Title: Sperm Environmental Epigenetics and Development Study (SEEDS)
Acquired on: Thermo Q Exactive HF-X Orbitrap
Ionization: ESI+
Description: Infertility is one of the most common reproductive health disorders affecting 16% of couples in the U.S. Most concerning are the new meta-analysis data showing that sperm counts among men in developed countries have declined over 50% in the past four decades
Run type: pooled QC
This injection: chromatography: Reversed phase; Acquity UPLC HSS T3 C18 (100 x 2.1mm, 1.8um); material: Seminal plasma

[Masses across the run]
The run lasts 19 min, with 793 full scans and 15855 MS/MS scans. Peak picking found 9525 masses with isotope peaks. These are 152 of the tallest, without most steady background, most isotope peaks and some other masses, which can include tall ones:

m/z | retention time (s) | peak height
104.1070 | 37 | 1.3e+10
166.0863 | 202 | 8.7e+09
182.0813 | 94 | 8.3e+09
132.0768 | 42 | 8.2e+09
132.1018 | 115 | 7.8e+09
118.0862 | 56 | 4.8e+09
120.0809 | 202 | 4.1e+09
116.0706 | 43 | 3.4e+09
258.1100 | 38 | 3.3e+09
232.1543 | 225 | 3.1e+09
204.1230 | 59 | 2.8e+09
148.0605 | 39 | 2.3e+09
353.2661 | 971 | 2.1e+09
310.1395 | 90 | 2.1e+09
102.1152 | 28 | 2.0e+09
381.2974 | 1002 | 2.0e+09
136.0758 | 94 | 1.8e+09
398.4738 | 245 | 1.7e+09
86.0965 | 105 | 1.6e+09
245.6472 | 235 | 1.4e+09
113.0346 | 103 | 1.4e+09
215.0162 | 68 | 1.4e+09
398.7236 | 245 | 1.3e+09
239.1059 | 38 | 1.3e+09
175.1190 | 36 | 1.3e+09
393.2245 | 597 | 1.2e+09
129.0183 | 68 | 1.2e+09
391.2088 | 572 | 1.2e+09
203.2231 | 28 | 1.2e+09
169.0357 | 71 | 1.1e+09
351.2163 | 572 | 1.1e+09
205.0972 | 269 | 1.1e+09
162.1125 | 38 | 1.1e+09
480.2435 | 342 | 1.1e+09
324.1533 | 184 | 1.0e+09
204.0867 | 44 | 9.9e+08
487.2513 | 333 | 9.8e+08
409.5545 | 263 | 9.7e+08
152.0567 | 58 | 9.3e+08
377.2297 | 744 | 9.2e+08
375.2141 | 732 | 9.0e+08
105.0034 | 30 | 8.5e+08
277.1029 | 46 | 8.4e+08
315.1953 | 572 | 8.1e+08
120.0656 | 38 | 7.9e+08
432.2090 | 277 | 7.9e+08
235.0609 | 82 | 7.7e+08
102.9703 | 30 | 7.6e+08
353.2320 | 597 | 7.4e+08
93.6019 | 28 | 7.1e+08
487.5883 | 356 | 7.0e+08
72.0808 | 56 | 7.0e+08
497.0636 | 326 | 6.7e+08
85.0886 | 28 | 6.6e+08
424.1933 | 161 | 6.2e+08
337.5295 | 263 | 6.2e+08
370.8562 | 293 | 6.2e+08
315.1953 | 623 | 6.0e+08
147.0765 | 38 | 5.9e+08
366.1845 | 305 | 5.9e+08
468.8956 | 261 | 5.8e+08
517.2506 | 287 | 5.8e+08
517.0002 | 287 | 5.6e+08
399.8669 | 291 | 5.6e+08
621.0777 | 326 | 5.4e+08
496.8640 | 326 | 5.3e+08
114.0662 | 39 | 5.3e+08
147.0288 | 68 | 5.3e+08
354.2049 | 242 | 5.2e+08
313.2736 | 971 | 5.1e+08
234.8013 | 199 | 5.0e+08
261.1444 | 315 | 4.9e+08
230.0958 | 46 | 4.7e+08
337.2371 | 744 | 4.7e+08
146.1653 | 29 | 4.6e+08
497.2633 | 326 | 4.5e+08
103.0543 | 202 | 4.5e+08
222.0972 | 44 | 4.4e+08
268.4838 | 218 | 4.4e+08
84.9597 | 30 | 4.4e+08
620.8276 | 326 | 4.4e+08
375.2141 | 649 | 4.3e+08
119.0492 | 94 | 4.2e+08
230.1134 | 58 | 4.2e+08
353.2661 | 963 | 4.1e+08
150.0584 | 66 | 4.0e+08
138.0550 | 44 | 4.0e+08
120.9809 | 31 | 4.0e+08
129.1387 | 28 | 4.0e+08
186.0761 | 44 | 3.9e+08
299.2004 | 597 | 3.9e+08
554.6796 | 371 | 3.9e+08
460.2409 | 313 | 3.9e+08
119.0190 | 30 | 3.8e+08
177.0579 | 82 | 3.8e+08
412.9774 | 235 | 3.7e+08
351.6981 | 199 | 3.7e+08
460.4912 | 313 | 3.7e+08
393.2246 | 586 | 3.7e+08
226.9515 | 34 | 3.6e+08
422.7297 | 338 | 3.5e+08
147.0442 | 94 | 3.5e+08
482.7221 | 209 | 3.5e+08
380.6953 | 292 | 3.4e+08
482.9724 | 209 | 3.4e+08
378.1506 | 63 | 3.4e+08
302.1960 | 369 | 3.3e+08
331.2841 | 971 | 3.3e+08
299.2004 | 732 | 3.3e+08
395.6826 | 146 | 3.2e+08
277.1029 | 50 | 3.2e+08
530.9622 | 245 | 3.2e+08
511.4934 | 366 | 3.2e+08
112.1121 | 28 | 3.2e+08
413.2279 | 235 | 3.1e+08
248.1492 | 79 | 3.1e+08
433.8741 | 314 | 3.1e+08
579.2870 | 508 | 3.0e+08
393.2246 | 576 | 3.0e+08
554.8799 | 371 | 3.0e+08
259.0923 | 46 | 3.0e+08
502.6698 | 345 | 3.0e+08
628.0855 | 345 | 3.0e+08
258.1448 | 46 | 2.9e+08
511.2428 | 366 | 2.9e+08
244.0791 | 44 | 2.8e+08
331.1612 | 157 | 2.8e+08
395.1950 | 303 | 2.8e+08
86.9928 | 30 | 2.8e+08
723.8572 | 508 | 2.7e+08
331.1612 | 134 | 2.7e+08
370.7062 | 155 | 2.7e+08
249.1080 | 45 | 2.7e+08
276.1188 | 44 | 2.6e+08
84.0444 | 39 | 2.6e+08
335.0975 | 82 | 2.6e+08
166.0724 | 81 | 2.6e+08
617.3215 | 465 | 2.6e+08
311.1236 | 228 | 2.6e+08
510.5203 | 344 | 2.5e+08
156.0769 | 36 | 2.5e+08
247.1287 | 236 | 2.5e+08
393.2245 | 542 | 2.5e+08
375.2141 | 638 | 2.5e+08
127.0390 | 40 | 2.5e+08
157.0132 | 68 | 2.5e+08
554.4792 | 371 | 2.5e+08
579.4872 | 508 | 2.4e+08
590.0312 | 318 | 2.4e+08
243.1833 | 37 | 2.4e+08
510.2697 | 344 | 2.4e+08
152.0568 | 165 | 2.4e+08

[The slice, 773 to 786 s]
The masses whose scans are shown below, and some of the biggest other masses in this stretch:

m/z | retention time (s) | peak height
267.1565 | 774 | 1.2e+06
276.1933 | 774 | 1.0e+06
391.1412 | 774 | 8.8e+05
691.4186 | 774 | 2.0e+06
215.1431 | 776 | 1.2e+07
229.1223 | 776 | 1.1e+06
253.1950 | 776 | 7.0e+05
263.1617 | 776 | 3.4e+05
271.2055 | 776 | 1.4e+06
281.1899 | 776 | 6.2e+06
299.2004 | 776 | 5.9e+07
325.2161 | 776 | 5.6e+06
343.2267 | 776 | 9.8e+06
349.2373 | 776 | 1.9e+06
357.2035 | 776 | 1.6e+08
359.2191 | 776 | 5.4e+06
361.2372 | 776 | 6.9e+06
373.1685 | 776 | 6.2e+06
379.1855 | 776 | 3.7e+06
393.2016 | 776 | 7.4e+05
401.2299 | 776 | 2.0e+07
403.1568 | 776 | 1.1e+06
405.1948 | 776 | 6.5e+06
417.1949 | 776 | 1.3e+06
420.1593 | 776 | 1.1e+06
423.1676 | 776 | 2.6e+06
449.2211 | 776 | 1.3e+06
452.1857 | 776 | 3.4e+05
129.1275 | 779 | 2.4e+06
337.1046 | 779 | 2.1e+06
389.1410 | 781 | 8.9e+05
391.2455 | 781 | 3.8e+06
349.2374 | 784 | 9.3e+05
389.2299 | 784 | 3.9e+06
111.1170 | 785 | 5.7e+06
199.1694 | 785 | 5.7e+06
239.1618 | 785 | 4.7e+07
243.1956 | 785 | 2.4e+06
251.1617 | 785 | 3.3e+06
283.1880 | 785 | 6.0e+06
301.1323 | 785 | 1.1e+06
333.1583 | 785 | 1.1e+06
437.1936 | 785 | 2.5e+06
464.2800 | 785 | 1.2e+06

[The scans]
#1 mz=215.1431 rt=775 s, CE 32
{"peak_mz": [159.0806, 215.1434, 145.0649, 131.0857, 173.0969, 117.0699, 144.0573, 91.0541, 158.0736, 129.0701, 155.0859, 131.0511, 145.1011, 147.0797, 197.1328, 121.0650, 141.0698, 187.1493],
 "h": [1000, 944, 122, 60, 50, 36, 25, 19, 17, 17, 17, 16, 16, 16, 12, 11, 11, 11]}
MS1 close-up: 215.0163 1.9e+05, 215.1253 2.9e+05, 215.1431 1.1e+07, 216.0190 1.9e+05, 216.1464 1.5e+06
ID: Ion formula C15H19O+; adduct and structure open. Possibly formed in the source. Confidence 1.00.
Assigned peaks:
  131.0857 = C10H11+ (loss of C5H8O)
  145.0649 = C10H9O+ (loss of C5H10)
  159.0806 = C11H11O+ (loss of C4H8)
  173.0969 = C12H13O+ (loss of C3H6)
  215.1434 = C15H19O+ (precursor)

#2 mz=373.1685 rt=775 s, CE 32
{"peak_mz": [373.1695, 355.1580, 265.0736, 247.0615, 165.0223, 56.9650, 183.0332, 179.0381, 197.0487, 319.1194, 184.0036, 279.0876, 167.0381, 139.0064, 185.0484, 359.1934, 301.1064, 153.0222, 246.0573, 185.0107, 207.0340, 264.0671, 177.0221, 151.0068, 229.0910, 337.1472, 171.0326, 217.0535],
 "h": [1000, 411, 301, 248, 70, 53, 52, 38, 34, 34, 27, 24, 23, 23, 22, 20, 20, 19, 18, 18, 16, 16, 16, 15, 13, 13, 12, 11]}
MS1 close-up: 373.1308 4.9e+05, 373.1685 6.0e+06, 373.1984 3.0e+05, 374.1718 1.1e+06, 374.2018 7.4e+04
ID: Probably not a sample metabolite as such: calcium adduct ion, CaC17H32NO3Cl+. Confidence 0.68.

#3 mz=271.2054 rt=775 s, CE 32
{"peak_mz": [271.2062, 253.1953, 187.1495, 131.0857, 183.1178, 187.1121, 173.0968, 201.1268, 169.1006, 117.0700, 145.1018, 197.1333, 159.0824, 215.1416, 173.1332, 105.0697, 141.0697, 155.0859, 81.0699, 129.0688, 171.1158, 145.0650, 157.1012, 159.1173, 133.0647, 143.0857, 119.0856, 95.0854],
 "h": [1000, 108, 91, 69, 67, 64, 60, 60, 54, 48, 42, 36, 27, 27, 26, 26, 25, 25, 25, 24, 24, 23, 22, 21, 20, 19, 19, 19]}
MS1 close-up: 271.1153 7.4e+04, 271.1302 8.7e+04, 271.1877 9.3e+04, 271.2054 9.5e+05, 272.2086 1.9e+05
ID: Ion formula C19H27O+; adduct and structure open. Possibly formed in the source. Confidence 1.00.
Assigned peaks:
  81.0699 = C6H9+ (loss of C13H18O)
  95.0854 = C7H11+ (loss of C12H16O)
  105.0697 = C8H9+ (loss of C11H18O)
  117.0700 = C9H9+ (loss of C10H18O)
  119.0856 = C9H11+ (loss of C10H16O)
  131.0857 = C10H11+ (loss of C9H16O)
  133.0647 = C9H9O+ (loss of C10H18)
  141.0697 = C11H9+ (loss of C8H18O)
  143.0857 = C11H11+ (loss of C8H16O)
  145.0650 = C10H9O+ (loss of C9H18)
  145.1018 = C11H13+ (loss of C8H14O)
  155.0859 = C12H11+ (loss of C7H16O)
  157.1012 = C12H13+ (loss of C7H14O)
  159.1173 = C12H15+ (loss of C7H12O)
  169.1006 = C13H13+ (loss of C6H14O)
  173.0968 = C12H13O+ (loss of C7H14)
  173.1332 = C13H17+ (loss of C6H10O)
  183.1178 = C14H15+ (loss of C5H12O)
  187.1121 = C13H15O+ (loss of C6H12)
  197.1333 = C15H17+ (loss of C4H10O)
  201.1268 = C14H17O+ (loss of C5H10)
  253.1953 = C19H25+ (loss of H2O)
  271.2062 = C19H27O+ (precursor)

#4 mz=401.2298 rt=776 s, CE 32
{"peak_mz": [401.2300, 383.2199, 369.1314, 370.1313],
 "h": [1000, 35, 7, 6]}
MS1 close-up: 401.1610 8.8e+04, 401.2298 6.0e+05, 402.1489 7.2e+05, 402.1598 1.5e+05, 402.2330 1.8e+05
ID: Tentative composition C22H34NaO5+. Confidence 0.82.
Assigned peaks:
  383.2199 = C22H32NaO4+ (loss of H2O)
  401.2300 = C22H34NaO5+ (precursor)

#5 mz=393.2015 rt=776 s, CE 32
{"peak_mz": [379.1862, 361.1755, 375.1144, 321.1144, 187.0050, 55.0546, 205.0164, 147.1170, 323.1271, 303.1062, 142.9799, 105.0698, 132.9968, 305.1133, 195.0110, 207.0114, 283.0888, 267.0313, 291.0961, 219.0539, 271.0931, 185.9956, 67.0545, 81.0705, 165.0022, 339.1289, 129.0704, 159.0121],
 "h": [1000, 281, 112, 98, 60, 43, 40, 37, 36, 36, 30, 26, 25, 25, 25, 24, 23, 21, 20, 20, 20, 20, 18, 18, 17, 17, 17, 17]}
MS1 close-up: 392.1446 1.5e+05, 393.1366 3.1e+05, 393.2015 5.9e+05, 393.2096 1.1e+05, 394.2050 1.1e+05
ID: Neutral losses: CH4O to 361.1755. Tentative formulas, best first: C20H29N2O6+ 0.19. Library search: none.

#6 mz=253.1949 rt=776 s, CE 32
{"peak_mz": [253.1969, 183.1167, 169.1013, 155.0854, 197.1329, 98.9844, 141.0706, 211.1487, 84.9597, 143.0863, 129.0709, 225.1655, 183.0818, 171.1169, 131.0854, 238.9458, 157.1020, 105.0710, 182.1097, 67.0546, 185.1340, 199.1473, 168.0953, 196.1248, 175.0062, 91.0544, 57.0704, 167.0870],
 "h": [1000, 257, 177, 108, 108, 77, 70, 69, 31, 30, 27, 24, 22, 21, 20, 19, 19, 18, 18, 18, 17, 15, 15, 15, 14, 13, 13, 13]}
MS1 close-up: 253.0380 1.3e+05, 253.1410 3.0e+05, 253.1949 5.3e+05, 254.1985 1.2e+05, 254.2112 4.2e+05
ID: Comes out with scan 3, which has this ion among its fragments, so it may be a piece formed before the scan. Without that clue: Neutral losses: C4H8 to 197.1329. Tentative formulas, best first: C19H25+ 0.90. Under C19H25+: fragment formulas: 211.1487 C16H19+, 197.1329 C15H17+, 183.1167 C14H15+, 171.1169 C13H15+, 169.1013 C13H13+, 157.1020 C12H13+, 155.0854 C12H11+, 143.0863 C11H11+, 141.0706 C11H9+, 131.0854 C10H11+, 129.0709 C10H9+, 105.0710 C8H9+, 91.0544 C7H7+, 67.0546 C5H7+, 57.0704 C4H9+. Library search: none. The spectrum may be mixed.

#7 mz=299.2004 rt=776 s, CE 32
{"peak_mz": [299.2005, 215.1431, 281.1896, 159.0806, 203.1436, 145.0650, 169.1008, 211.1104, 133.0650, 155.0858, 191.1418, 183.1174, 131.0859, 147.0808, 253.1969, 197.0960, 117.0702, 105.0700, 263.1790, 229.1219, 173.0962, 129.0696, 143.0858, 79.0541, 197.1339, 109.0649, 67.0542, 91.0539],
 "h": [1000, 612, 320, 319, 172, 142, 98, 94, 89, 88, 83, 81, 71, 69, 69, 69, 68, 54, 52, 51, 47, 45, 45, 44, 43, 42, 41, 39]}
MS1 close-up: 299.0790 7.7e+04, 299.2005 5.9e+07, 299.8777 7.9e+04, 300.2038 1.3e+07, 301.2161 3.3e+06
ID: Ion formula C20H27O2+; adduct and structure open. Possibly formed in the source. Confidence 1.00.
Assigned peaks:
  67.0542 = C5H7+
  79.0541 = C6H7+
  91.0539 = C7H7+
  105.0700 = C8H9+ (loss of C12H18O2)
  109.0649 = C7H9O+ (loss of C13H18O)
  117.0702 = C9H9+ (loss of C11H18O2)
  129.0696 = C10H9+ (loss of C10H18O2)
  131.0859 = C10H11+ (loss of C10H16O2)
  133.0650 = C9H9O+ (loss of C11H18O)
  143.0858 = C11H11+ (loss of C9H16O2)
  145.0650 = C10H9O+ (loss of C10H18O)
  147.0808 = C10H11O+ (loss of C10H16O)
  155.0858 = C12H11+ (loss of C8H16O2)
  159.0806 = C11H11O+ (loss of C9H16O)
  169.1008 = C13H13+ (loss of C7H14O2)
  173.0962 = C12H13O+ (loss of C8H14O)
  183.1174 = C14H15+ (loss of C6H12O2)
  197.0960 = C14H13O+ (loss of C6H14O)
  203.1436 = C14H19O+ (loss of C6H8O)
  215.1431 = C15H19O+ (loss of C5H8O)
  229.1219 = C15H17O2+ (loss of C5H10)
  263.1790 = C20H23+ (loss of 2 H2O)
  281.1896 = C20H25O+ (loss of H2O)
  299.2005 = C20H27O2+ (precursor)

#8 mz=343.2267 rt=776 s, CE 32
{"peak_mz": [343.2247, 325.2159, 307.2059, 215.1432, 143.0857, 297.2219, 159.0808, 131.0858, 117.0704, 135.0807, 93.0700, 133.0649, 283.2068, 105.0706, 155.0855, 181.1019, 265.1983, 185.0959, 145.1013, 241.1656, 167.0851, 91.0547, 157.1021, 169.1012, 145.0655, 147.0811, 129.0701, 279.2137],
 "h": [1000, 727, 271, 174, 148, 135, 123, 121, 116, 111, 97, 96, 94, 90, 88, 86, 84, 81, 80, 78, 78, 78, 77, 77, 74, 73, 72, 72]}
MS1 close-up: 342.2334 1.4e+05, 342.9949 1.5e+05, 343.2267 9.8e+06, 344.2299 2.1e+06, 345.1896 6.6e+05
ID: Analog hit: Prostaglandin E2 | CCCCCC(O)C=CC1C(O)CC(=O)C1CC=CCCCC(=O)O | [M+H-2H2O]+ | delta +26.0157 | +C2H2. Ion formula C22H31O3+. The scaffold is a hypothesis.
Assigned peaks:
  91.0547 = C7H7+
  93.0700 = C7H9+
  105.0706 = C8H9+
  117.0704 = C9H9+
  129.0701 = C10H9+
  131.0858 = C10H11+
  133.0649 = C9H9O+
  143.0857 = C11H11+
  145.0655 = C10H9O+ (loss of C12H22O2)
  145.1013 = C11H13+ (loss of C11H18O3)
  147.0811 = C10H11O+ (loss of C12H20O2)
  155.0855 = C12H11+ (loss of C10H20O3)
  157.1021 = C12H13+ (loss of C10H18O3)
  159.0808 = C11H11O+ (loss of C11H20O2)
  169.1012 = C13H13+ (loss of C9H18O3)
  181.1019 = C14H13+ (loss of C8H18O3)
  185.0959 = C13H13O+ (loss of C9H18O2)
  215.1432 = C15H19O+ (loss of C7H12O2)
  283.2068 = C20H27O+ (loss of C2H4O2)
  297.2219 = C21H29O+ (loss of CH2O2)
  307.2059 = C22H27O+ (loss of 2 H2O)
  325.2159 = C22H29O2+ (loss of H2O)
  343.2247 = C22H31O3+ (precursor)

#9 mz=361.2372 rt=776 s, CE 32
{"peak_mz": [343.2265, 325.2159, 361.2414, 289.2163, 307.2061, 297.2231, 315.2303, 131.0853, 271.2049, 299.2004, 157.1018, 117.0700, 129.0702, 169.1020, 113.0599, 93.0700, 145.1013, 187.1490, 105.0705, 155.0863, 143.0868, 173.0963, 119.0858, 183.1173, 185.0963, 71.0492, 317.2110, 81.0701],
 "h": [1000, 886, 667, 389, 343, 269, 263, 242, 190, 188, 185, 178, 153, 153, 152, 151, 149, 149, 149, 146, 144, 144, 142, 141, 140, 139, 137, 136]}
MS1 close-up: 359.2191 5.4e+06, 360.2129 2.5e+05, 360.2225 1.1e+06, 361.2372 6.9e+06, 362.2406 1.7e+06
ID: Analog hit: Prostaglandin E2 | CCCCCC(O)C=CC1C(O)CC(=O)C1CC=CCCCC(=O)O | [M+H-H2O]+ | delta +26.0157 | +C2H2. That gives C22H33O4+. The scaffold is a hypothesis.
Assigned peaks:
  81.0701 = C6H9+
  93.0700 = C7H9+
  105.0705 = C8H9+
  117.0700 = C9H9+
  119.0858 = C9H11+
  131.0853 = C10H11+
  145.1013 = C11H13+
  157.1018 = C12H13+
  169.1020 = C13H13+ (loss of C9H20O4)
  173.0963 = C12H13O+ (loss of C10H20O3)
  183.1173 = C14H15+ (loss of C8H18O4)
  187.1490 = C14H19+ (loss of C8H14O4)
  289.2163 = C19H29O2+ (loss of C3H4O2)
  299.2004 = C20H27O2+ (loss of C2H6O2)
  307.2061 = C22H27O+ (loss of 3 H2O)
  317.2110 = C20H29O3+ (loss of C2H4O)
  325.2159 = C22H29O2+ (loss of 2 H2O)
  343.2265 = C22H31O3+ (loss of H2O)
  361.2414 = C22H33O4+ (precursor)

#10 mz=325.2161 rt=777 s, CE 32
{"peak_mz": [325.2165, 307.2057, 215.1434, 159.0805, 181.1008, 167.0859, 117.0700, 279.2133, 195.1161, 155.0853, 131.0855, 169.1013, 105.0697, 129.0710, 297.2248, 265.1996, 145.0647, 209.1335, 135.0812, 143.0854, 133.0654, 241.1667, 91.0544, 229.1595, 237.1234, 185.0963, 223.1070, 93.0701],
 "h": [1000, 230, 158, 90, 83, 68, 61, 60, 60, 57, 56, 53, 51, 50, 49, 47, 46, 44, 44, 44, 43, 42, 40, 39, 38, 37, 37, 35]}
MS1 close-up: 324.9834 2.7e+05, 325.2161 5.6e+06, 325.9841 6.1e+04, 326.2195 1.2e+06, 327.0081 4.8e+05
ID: Comes out with scan 8, which has this ion among its fragments, so it may be a piece broken off in the ion source. Without that clue: Ion formula C22H29O2+; adduct and structure open. Confidence 1.00.
Assigned peaks:
  91.0544 = C7H7+
  93.0701 = C7H9+
  105.0697 = C8H9+
  117.0700 = C9H9+
  131.0855 = C10H11+ (loss of C12H18O2)
  133.0654 = C9H9O+ (loss of C13H20O)
  135.0812 = C9H11O+ (loss of C13H18O)
  143.0854 = C11H11+ (loss of C11H18O2)
  145.0647 = C10H9O+ (loss of C12H20O)
  155.0853 = C12H11+ (loss of C10H18O2)
  159.0805 = C11H11O+ (loss of C11H18O)
  167.0859 = C13H11+ (loss of C9H18O2)
  169.1013 = C13H13+ (loss of C9H16O2)
  181.1008 = C14H13+ (loss of C8H16O2)
  185.0963 = C13H13O+ (loss of C9H16O)
  195.1161 = C15H15+ (loss of C7H14O2)
  209.1335 = C16H17+ (loss of C6H12O2)
  215.1434 = C15H19O+ (loss of C7H10O)
  229.1595 = C16H21O+ (loss of C6H8O)
  307.2057 = C22H27O+ (loss of H2O)
  325.2165 = C22H29O2+ (precursor)

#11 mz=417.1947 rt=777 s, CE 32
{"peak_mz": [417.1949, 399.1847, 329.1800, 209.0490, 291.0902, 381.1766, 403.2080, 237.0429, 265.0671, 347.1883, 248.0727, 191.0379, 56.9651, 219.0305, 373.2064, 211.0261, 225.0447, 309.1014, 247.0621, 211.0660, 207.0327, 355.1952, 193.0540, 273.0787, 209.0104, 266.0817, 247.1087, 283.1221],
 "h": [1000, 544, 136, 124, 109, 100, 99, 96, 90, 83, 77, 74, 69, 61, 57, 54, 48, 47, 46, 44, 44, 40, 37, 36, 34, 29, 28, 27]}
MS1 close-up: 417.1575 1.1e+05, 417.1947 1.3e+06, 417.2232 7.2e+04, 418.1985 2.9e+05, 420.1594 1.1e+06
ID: Probably not a sample metabolite as such: calcium adduct ion, CaC14H37N2O7S+. Confidence 0.50.

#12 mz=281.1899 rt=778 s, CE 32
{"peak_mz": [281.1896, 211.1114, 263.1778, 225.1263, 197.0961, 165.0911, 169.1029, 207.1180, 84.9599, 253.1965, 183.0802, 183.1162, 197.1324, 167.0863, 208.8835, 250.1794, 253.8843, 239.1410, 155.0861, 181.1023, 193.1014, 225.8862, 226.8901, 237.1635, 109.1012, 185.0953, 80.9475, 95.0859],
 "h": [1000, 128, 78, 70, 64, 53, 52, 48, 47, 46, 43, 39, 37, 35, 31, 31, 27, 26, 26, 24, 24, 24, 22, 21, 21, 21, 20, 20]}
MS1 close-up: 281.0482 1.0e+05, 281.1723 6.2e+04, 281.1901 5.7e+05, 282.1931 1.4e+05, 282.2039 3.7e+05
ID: Ion formula C20H25O+; adduct and structure open. Possibly formed in the source. Confidence 0.99.
Assigned peaks:
  95.0859 = C7H11+ (loss of C13H14O)
  109.1012 = C8H13+ (loss of C12H12O)
  155.0861 = C12H11+ (loss of C8H14O)
  167.0863 = C13H11+ (loss of C7H14O)
  181.1023 = C14H13+ (loss of C6H12O)
  183.0802 = C13H11O+ (loss of C7H14)
  183.1162 = C14H15+ (loss of C6H10O)
  185.0953 = C13H13O+ (loss of C7H12)
  193.1014 = C15H13+ (loss of C5H12O)
  197.0961 = C14H13O+ (loss of C6H12)
  197.1324 = C15H17+ (loss of C5H8O)
  207.1180 = C16H15+ (loss of C4H10O)
  211.1114 = C15H15O+ (loss of C5H10)
  237.1635 = C18H21+ (loss of C2H4O)
  281.1896 = C20H25O+ (precursor)

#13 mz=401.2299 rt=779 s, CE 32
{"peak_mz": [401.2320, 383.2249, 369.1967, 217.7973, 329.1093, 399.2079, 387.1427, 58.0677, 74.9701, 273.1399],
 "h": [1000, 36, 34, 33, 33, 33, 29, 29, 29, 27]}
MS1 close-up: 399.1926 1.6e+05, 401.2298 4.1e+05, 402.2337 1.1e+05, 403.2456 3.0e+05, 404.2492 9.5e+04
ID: Tentative composition C22H34NaO5+. This scan alone may not settle the call.

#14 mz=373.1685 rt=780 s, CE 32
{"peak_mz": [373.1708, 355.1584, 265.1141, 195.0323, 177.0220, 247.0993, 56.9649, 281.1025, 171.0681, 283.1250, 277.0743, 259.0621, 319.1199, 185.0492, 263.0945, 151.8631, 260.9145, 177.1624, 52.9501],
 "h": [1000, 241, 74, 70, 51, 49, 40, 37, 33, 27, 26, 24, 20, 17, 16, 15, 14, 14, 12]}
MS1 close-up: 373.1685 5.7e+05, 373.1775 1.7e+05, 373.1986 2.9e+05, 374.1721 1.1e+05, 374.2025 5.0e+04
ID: Probably not a sample metabolite as such: calcium adduct ion, CaC17H32NO3Cl+. Confidence 0.55.

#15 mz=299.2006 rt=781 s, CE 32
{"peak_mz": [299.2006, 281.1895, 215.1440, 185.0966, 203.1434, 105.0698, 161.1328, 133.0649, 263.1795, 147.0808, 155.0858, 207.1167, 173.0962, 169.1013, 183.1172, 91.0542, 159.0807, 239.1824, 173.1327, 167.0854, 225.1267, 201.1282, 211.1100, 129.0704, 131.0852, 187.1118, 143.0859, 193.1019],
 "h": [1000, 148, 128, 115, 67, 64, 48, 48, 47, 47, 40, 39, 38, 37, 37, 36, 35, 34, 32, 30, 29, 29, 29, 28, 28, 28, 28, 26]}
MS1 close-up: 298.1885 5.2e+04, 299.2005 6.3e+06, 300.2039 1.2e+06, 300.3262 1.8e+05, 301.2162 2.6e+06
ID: Ion formula C20H27O2+; adduct and structure open. Confidence 1.00.
Assigned peaks:
  91.0542 = C7H7+
  105.0698 = C8H9+ (loss of C12H18O2)
  129.0704 = C10H9+ (loss of C10H18O2)
  131.0852 = C10H11+ (loss of C10H16O2)
  133.0649 = C9H9O+ (loss of C11H18O)
  143.0859 = C11H11+ (loss of C9H16O2)
  147.0808 = C10H11O+ (loss of C10H16O)
  155.0858 = C12H11+ (loss of C8H16O2)
  159.0807 = C11H11O+ (loss of C9H16O)
  161.1328 = C12H17+ (loss of C8H10O2)
  167.0854 = C13H11+ (loss of C7H16O2)
  169.1013 = C13H13+ (loss of C7H14O2)
  173.0962 = C12H13O+ (loss of C8H14O)
  173.1327 = C13H17+ (loss of C7H10O2)
  183.1172 = C14H15+ (loss of C6H12O2)
  185.0966 = C13H13O+ (loss of C7H14O)
  187.1118 = C13H15O+ (loss of C7H12O)
  201.1282 = C14H17O+ (loss of C6H10O)
  203.1434 = C14H19O+ (loss of C6H8O)
  215.1440 = C15H19O+ (loss of C5H8O)
  225.1267 = C16H17O+ (loss of C4H10O)
  263.1795 = C20H23+ (loss of 2 H2O)
  281.1895 = C20H25O+ (loss of H2O)
  299.2006 = C20H27O2+ (precursor)

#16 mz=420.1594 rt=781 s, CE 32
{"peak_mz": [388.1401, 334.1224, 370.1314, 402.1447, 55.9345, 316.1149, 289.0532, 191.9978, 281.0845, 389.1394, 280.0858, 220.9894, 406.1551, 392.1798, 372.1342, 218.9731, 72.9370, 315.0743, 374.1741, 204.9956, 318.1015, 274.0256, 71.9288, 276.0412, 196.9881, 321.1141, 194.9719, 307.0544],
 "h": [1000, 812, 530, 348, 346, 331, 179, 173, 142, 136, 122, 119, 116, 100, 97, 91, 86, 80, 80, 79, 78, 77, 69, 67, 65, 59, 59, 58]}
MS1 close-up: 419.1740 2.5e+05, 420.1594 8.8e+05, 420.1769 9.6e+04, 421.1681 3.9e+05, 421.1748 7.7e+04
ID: Probably not a sample metabolite as such: iron adduct ion, FeC18H35NO4Cl+. Confidence 0.83.

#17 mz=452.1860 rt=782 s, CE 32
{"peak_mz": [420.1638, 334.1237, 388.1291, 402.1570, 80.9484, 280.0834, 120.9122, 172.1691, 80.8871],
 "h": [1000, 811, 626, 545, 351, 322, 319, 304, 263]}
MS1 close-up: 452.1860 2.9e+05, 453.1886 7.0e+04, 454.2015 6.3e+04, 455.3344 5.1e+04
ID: Probably not a sample metabolite as such: iron adduct ion, FeC17H37N4O4Cl+. This scan alone may not settle the call. Confidence 0.74.

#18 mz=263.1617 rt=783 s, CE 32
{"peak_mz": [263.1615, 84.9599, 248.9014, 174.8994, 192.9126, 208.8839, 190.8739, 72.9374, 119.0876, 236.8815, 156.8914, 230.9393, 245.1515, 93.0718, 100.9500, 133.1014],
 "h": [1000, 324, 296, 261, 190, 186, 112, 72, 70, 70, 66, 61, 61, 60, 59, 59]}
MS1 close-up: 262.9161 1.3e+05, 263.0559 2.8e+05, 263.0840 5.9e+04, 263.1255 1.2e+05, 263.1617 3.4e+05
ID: Likely inorganic or metal-containing ion. This scan alone may not settle the call. Confidence 0.78. The spectrum may be mixed.

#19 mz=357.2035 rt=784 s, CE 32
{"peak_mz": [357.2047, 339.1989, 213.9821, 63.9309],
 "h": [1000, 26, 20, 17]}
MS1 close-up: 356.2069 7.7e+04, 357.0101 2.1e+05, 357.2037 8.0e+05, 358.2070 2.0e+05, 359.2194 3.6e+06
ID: Tentative composition C20H30NaO4+. This scan alone may not settle the call.

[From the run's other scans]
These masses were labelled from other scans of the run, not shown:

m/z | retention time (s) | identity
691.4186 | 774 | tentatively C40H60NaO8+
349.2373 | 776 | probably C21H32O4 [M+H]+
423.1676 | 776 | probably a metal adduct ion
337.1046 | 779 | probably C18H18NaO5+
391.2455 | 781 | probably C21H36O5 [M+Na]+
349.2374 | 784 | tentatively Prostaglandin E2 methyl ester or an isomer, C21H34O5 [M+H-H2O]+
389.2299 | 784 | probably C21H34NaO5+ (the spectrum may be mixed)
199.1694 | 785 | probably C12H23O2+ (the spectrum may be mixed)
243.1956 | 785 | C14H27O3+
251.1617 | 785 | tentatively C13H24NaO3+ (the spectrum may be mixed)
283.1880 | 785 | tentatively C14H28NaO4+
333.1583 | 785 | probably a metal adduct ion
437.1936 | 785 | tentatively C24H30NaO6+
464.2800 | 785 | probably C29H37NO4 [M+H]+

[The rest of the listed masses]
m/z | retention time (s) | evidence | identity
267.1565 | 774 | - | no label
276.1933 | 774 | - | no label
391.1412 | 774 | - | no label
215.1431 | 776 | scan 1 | C15H19O+
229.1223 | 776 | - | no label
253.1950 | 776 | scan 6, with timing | probably an in-source fragment of the molecule that gives 271.2055 (C19H27O+)
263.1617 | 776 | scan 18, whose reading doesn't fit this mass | no label
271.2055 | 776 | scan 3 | C19H27O+
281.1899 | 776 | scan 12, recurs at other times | C20H25O+ (perhaps background, or a peak's tail)
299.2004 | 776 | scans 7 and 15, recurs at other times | C20H27O2+ (perhaps background, or a peak's tail)
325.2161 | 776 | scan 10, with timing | probably [M+H-2H2O]+ of the molecule that gives 361.2372 (C22H32O4)
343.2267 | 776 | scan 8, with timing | probably [M+H-H2O]+ of the molecule that gives 361.2372 (C22H32O4)
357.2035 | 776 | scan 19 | tentatively C20H30NaO4+
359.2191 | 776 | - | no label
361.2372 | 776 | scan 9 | C22H33O4+, which with 343.2267 and 325.2161 fits [M+H]+ of C22H32O4
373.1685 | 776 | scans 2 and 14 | probably a calcium adduct ion
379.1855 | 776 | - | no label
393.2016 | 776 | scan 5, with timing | probably [M+2Na-H]+ of the molecule that gives 349.2373 (C21H32O4)
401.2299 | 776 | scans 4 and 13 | tentatively C22H34NaO5+
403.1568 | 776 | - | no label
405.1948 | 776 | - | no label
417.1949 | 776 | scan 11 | probably a calcium adduct ion
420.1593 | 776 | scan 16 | probably an iron adduct ion
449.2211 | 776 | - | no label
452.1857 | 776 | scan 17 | probably an iron adduct ion
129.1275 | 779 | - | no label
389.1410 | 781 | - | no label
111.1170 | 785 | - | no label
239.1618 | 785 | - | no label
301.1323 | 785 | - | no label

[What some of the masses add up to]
- At 776 s, 2 masses probably come from one molecule, C21H32O4: 349.2373 [M+H]+ and 393.2016 [M+2Na-H]+.
- At 776 s, 3 masses probably come from one molecule, C22H32O4: 361.2372 [M+H]+, 343.2267 [M+H-H2O]+ and 325.2161 [M+H-2H2O]+.